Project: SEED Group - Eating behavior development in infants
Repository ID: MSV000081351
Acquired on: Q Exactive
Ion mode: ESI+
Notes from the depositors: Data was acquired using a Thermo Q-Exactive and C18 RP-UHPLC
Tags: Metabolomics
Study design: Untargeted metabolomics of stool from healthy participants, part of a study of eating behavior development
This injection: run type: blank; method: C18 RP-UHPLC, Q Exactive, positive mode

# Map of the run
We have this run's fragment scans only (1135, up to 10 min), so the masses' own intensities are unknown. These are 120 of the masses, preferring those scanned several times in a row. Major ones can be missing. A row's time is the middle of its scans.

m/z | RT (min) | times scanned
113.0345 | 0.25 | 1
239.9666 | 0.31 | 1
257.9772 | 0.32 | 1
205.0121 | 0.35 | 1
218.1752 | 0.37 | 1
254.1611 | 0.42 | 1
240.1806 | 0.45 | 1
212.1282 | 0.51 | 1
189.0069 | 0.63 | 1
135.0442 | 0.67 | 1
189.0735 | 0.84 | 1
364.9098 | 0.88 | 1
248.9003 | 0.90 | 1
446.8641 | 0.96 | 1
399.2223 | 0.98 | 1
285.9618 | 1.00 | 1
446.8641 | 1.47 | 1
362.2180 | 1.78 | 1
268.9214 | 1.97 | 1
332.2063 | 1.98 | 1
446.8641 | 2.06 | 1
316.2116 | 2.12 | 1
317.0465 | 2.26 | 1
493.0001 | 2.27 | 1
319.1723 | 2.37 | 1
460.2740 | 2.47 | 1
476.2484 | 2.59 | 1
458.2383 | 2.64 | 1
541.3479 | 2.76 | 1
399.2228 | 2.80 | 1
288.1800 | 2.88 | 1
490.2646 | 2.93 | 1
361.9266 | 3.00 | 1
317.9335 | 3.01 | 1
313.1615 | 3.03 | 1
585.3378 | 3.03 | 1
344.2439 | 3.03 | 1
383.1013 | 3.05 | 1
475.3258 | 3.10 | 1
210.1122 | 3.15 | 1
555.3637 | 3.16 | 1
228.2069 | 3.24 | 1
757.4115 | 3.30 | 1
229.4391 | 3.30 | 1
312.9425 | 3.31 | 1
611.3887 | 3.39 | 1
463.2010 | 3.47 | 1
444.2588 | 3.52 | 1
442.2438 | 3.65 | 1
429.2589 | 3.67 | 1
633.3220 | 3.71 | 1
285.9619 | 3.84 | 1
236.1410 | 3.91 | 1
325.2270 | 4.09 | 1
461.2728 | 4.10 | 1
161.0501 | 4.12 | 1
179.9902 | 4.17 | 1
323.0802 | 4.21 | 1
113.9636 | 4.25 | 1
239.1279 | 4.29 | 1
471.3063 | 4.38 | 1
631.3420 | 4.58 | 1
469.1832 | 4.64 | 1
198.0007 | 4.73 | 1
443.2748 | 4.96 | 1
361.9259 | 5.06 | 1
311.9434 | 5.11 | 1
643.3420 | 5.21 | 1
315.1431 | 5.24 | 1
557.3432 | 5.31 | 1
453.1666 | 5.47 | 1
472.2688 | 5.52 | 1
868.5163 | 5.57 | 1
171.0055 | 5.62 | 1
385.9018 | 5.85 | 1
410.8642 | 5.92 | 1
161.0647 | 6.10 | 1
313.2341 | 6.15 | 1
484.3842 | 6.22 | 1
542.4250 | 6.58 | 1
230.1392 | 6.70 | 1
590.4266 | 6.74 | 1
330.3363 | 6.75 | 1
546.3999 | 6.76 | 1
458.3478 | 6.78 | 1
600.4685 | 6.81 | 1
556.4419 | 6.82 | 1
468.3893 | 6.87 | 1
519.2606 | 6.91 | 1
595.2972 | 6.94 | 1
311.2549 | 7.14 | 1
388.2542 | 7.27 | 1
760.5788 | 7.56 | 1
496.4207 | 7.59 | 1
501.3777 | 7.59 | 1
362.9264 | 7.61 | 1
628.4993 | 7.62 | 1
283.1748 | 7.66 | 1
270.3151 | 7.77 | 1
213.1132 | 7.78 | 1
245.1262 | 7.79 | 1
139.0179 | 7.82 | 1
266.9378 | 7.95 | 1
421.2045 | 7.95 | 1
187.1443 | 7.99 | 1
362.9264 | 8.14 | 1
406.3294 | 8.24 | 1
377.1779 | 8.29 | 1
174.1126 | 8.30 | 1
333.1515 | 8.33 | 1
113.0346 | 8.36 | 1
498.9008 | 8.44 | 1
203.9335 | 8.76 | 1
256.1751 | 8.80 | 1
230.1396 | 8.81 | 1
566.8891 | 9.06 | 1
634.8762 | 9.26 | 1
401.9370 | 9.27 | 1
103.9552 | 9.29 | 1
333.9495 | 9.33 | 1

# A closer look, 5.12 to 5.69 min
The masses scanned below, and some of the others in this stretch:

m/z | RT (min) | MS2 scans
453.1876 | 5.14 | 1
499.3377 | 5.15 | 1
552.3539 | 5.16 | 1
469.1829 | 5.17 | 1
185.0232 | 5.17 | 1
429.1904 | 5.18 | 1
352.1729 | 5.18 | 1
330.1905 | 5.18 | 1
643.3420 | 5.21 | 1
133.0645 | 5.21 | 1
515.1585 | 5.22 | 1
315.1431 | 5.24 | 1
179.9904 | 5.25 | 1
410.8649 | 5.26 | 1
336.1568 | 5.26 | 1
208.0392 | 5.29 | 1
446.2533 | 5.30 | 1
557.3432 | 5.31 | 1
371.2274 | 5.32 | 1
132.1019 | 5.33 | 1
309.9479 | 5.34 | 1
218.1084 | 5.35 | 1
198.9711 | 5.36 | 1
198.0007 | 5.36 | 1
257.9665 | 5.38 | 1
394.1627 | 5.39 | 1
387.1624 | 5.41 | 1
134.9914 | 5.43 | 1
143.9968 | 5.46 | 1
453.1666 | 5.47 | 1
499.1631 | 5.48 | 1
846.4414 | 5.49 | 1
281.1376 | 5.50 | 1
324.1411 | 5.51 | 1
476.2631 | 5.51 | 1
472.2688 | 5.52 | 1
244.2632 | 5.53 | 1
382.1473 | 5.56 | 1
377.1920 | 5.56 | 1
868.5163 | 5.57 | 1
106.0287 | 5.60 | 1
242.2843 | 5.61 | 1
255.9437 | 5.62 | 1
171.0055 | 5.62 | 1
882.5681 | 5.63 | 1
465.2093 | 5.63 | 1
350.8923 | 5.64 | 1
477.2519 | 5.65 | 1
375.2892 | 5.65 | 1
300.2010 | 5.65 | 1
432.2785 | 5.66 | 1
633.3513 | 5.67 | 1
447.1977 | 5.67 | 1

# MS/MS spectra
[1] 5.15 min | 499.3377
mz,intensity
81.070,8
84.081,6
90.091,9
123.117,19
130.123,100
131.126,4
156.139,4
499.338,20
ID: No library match. Tentative formulas, best first: C26H47N2O7+, score 0.67. Assuming C26H47N2O7+: assigned product ions: 156.139 C9H18NO+, 130.123 C7H16NO+, 123.117 C9H15+, 90.091 C4H12NO+, 84.081 C5H10N+, 81.070 C6H9+.

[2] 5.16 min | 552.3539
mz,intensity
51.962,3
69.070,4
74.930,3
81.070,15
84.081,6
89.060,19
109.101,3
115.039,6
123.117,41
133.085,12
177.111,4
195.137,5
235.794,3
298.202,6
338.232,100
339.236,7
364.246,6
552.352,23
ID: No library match. Formula: undetermined. By mass alone: 123.117 C9H15+, 115.039 C5H7O3+, 89.060 C4H9O2+, 84.081 C5H10N+, 81.070 C6H9+. Often a marker: 89.060 (polyethylene glycol unit); isomers are possible.

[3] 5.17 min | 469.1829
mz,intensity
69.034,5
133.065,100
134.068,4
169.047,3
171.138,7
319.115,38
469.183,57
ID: Tentative composition C24H30NaO8+.
Fragment ions:
- m/z 469.183 C24H30NaO8+ (precursor)
- m/z 319.115 C15H20NaO6+ loss of C9H10O2
- m/z 171.138 C10H19O2+
- m/z 133.065 C9H9O+
- m/z 69.034 C4H5O+

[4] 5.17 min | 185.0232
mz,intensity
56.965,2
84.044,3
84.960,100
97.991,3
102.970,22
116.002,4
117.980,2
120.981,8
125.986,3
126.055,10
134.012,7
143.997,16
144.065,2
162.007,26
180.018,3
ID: Probably not a sample metabolite as such: calcium adduct ion, CaC5H9N2O3+.

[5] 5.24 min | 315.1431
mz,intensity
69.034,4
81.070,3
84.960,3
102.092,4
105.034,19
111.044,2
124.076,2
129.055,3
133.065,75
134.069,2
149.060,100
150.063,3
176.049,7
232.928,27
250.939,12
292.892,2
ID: Tentative composition C15H23O7+. Another ion of the same compound would help confirm this.
Fragment ions:
- m/z 149.060 C9H9O2+ loss of C6H14O5
- m/z 133.065 C9H9O+ loss of C6H14O6
- m/z 105.034 C7H5O+

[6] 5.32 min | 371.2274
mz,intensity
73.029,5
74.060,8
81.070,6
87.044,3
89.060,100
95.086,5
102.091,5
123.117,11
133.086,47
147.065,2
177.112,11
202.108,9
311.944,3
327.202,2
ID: [M+H]+ of C16H34O9, probably Octaethylene glycol, OCCOCCOCCOCCOCCOCCOCCOCCO. Class: Organooxygen compounds.
Fragment ions:
- m/z 177.112 C8H17O4+ (*CCOCCOCCOCCO)
- m/z 133.086 C6H13O3+ (*CCOCCOCCO)
- m/z 123.117 C9H15+
- m/z 95.086 C7H11+
- m/z 89.060 C4H9O2+ (*CCOCCO)
- m/z 81.070 C6H9+
- m/z 73.029 C3H5O2+
Candidates for C16H34O9 [M+H]+, with the chance of each:
- Octaethylene glycol, OCCOCCOCCOCCOCCOCCOCCOCCO, p=0.89
- other, p=0.11

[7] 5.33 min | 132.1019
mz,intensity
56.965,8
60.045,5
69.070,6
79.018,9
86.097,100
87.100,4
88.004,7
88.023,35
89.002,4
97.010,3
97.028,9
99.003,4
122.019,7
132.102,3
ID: [M+H]+ of C6H13NO2; a weak lead is Leucine, CC(C)CC(N)C(=O)O or something close to it. Class: Carboxylic acids and derivatives.
Fragment ions:
- m/z 132.102 C6H14NO2+ (precursor)
- m/z 86.097 C5H12N+ loss of CH2O2
- m/z 69.070 C5H9+ loss of CH5NO2
- m/z 60.045 C2H6NO+ loss of C4H8O

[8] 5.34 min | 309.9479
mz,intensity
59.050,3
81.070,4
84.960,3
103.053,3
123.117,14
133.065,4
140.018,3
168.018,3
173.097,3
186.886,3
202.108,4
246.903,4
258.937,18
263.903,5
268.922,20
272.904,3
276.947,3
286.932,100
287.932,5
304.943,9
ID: Reads as inorganic or metal-containing ion.

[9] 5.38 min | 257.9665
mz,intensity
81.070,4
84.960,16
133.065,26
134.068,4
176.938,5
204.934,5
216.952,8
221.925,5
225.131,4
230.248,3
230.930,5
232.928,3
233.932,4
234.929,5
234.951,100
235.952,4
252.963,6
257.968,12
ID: Reads as inorganic or metal-containing ion.

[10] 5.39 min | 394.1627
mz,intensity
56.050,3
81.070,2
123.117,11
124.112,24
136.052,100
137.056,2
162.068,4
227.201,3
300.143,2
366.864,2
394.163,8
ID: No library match. Tentative formulas, best first: C16H29NO8P+, score 0.20. By mass alone: 124.112 C8H14N+, 123.117 C9H15+.

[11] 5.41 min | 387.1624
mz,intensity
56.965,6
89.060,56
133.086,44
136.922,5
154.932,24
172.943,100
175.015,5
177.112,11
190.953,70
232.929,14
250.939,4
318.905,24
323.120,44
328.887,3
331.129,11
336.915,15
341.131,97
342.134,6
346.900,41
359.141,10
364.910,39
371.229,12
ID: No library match. Formula: undetermined. By mass alone: 133.086 C6H13O3+, 89.060 C4H9O2+. Often a marker: 133.086 (polyethylene glycol unit), 89.060 (polyethylene glycol unit); isomers are possible.

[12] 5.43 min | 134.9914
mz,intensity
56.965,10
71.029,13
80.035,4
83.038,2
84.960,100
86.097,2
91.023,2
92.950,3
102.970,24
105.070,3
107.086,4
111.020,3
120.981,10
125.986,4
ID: Reads as inorganic or metal-containing ion. A better scan would help confirm this.

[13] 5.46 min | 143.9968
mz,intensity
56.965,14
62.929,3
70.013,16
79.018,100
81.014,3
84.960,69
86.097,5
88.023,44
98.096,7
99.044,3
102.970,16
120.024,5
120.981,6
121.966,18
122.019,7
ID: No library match. Formula: undetermined. By mass alone: 79.018 C5H3O+.

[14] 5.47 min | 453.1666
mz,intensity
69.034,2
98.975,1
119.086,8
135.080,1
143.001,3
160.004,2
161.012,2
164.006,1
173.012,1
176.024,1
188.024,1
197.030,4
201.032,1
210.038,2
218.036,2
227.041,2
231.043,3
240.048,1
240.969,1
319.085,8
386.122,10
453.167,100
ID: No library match. Formula: undetermined. By mass alone: 119.086 C9H11+, 69.034 C4H5O+.

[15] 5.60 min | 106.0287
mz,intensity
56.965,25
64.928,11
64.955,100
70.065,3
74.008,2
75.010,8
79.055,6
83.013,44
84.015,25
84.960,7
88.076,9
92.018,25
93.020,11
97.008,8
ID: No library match. Formula: undetermined.

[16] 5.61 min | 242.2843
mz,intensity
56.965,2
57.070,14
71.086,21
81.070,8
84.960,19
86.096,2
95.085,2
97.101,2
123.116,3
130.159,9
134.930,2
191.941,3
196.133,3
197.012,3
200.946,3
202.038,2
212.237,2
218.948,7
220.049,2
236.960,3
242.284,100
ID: The ion is C16H36N+.

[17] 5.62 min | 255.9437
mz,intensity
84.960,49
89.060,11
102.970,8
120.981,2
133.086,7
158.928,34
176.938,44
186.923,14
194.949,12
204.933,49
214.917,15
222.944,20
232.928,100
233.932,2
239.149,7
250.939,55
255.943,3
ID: Reads as inorganic or metal-containing ion.

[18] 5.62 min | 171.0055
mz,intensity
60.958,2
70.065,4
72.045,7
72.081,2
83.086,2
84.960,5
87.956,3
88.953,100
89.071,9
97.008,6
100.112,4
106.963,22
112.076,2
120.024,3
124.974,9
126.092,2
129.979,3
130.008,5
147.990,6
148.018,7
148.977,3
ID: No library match. Formula: undetermined.

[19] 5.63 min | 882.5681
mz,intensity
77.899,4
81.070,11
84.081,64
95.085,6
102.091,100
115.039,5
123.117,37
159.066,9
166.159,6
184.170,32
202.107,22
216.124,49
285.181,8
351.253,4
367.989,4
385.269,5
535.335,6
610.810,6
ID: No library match. Formula: undetermined. By mass alone: 166.159 C11H20N+, 123.117 C9H15+, 115.039 C5H7O3+, 102.091 C5H12NO+, 95.085 C7H11+, 84.081 C5H10N+, 81.070 C6H9+. Often a marker: 84.081 (lysine or pipecolate immonium); isomers are possible.

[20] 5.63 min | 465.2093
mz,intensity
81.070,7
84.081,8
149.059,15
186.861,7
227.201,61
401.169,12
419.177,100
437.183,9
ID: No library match. Formula: undetermined. By mass alone: 84.081 C5H10N+, 81.070 C6H9+.

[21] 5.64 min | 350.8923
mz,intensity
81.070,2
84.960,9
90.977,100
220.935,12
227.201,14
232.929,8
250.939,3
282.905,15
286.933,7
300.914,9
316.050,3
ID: Reads as inorganic or metal-containing ion.

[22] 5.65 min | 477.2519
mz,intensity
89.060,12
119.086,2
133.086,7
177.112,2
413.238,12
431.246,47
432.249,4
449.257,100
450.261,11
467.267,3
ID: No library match. Tentative formulas, best first: C23H43O6P2+, score 0.30. Neutral losses: CO to 449.257, CH2O2 to 431.246. By mass alone: 133.086 C6H13O3+, 89.060 C4H9O2+.

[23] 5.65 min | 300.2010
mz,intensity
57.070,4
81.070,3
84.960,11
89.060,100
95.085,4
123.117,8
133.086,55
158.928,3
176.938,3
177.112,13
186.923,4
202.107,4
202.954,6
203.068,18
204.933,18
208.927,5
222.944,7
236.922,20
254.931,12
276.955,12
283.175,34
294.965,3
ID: [M+NH4]+ of C12H26O7, probably Hexaethylene glycol, OCCOCCOCCOCCOCCOCCO.
Fragment ions:
- m/z 283.175 C12H27O7+ loss of NH3
- m/z 133.086 C6H13O3+ (*CCOCCOCCO)
- m/z 123.117 C9H15+
- m/z 95.085 C7H11+
- m/z 89.060 C4H9O2+ (*CCOCCO)
- m/z 57.070 C4H9+
Candidates for C12H26O7 [M+NH4]+, with the chance of each:
- Hexaethylene glycol, OCCOCCOCCOCCOCCOCCO, p=0.79
- other, p=0.21

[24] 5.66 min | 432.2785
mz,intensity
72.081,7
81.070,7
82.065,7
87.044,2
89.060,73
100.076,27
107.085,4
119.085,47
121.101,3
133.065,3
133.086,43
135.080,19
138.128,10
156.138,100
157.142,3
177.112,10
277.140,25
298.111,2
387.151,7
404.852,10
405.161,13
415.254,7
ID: Tentative composition C18H42NO10+. A better scan would help confirm this.
Fragment ions:
- m/z 415.254 C18H39O10+ loss of NH3
- m/z 177.112 C8H17O4+
- m/z 156.138 C9H18NO+
- m/z 135.080 C9H11O+
- m/z 133.086 C6H13O3+
- m/z 119.085 C9H11+
- m/z 89.060 C4H9O2+
- m/z 81.070 C6H9+

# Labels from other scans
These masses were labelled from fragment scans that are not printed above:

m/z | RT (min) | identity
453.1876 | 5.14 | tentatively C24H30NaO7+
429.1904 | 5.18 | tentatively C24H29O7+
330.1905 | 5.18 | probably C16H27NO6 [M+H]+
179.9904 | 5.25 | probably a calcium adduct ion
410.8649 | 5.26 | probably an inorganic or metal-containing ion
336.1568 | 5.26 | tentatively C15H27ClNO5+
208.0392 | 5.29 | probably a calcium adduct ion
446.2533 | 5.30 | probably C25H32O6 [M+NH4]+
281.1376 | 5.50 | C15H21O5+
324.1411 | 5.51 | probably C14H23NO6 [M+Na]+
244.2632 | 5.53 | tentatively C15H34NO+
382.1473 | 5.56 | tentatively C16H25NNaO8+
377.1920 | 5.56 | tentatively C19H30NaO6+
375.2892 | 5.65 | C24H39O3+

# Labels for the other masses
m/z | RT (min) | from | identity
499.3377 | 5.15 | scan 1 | unassigned
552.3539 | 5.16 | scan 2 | unassigned
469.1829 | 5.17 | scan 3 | tentatively C24H30NaO8+
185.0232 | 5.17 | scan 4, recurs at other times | probably a calcium adduct ion (perhaps background, or a peak's tail)
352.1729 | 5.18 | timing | probably [M+Na]+ of the molecule that gives 330.1905 (C16H27NO6)
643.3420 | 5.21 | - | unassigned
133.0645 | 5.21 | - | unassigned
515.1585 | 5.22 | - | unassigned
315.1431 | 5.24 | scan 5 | tentatively C15H23O7+
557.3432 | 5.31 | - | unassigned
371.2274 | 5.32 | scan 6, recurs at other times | likely Octaethylene glycol, C16H34O9 [M+H]+, usually a lab contaminant (perhaps background, or a peak's tail)
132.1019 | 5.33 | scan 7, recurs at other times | tentatively Leucine or an isomer, C6H13NO2 [M+H]+ (perhaps background, or a peak's tail)
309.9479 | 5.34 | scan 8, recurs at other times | probably an inorganic or metal-containing ion (perhaps background, or a peak's tail)
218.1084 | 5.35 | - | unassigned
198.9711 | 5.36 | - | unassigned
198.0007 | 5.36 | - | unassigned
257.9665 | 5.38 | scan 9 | probably an inorganic or metal-containing ion
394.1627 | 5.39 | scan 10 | unassigned
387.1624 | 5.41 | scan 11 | unassigned
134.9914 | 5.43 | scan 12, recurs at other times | probably an inorganic or metal-containing ion (perhaps background, or a peak's tail)
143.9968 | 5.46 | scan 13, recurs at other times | unassigned (perhaps background, or a peak's tail)
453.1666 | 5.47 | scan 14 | unassigned
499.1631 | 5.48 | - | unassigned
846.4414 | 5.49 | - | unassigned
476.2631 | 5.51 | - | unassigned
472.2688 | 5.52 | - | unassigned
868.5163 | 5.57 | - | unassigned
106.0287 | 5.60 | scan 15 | unassigned
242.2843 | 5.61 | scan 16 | probably C16H36N+
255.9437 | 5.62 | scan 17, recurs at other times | probably an inorganic or metal-containing ion (perhaps background, or a peak's tail)
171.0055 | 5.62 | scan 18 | unassigned
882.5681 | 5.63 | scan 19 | unassigned
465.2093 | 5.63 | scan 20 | unassigned
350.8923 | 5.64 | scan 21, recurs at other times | probably an inorganic or metal-containing ion (perhaps background, or a peak's tail)
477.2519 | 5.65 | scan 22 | unassigned
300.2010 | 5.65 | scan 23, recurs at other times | likely Hexaethylene glycol, C12H26O7 [M+NH4]+, usually a lab contaminant (perhaps background, or a peak's tail)
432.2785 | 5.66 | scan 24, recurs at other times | tentatively C18H42NO10+ (perhaps background, or a peak's tail)
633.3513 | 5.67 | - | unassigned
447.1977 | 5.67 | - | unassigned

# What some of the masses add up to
- At 5.18 min, 2 masses probably come from one molecule, C16H27NO6: 330.1905 [M+H]+ and 352.1729 [M+Na]+.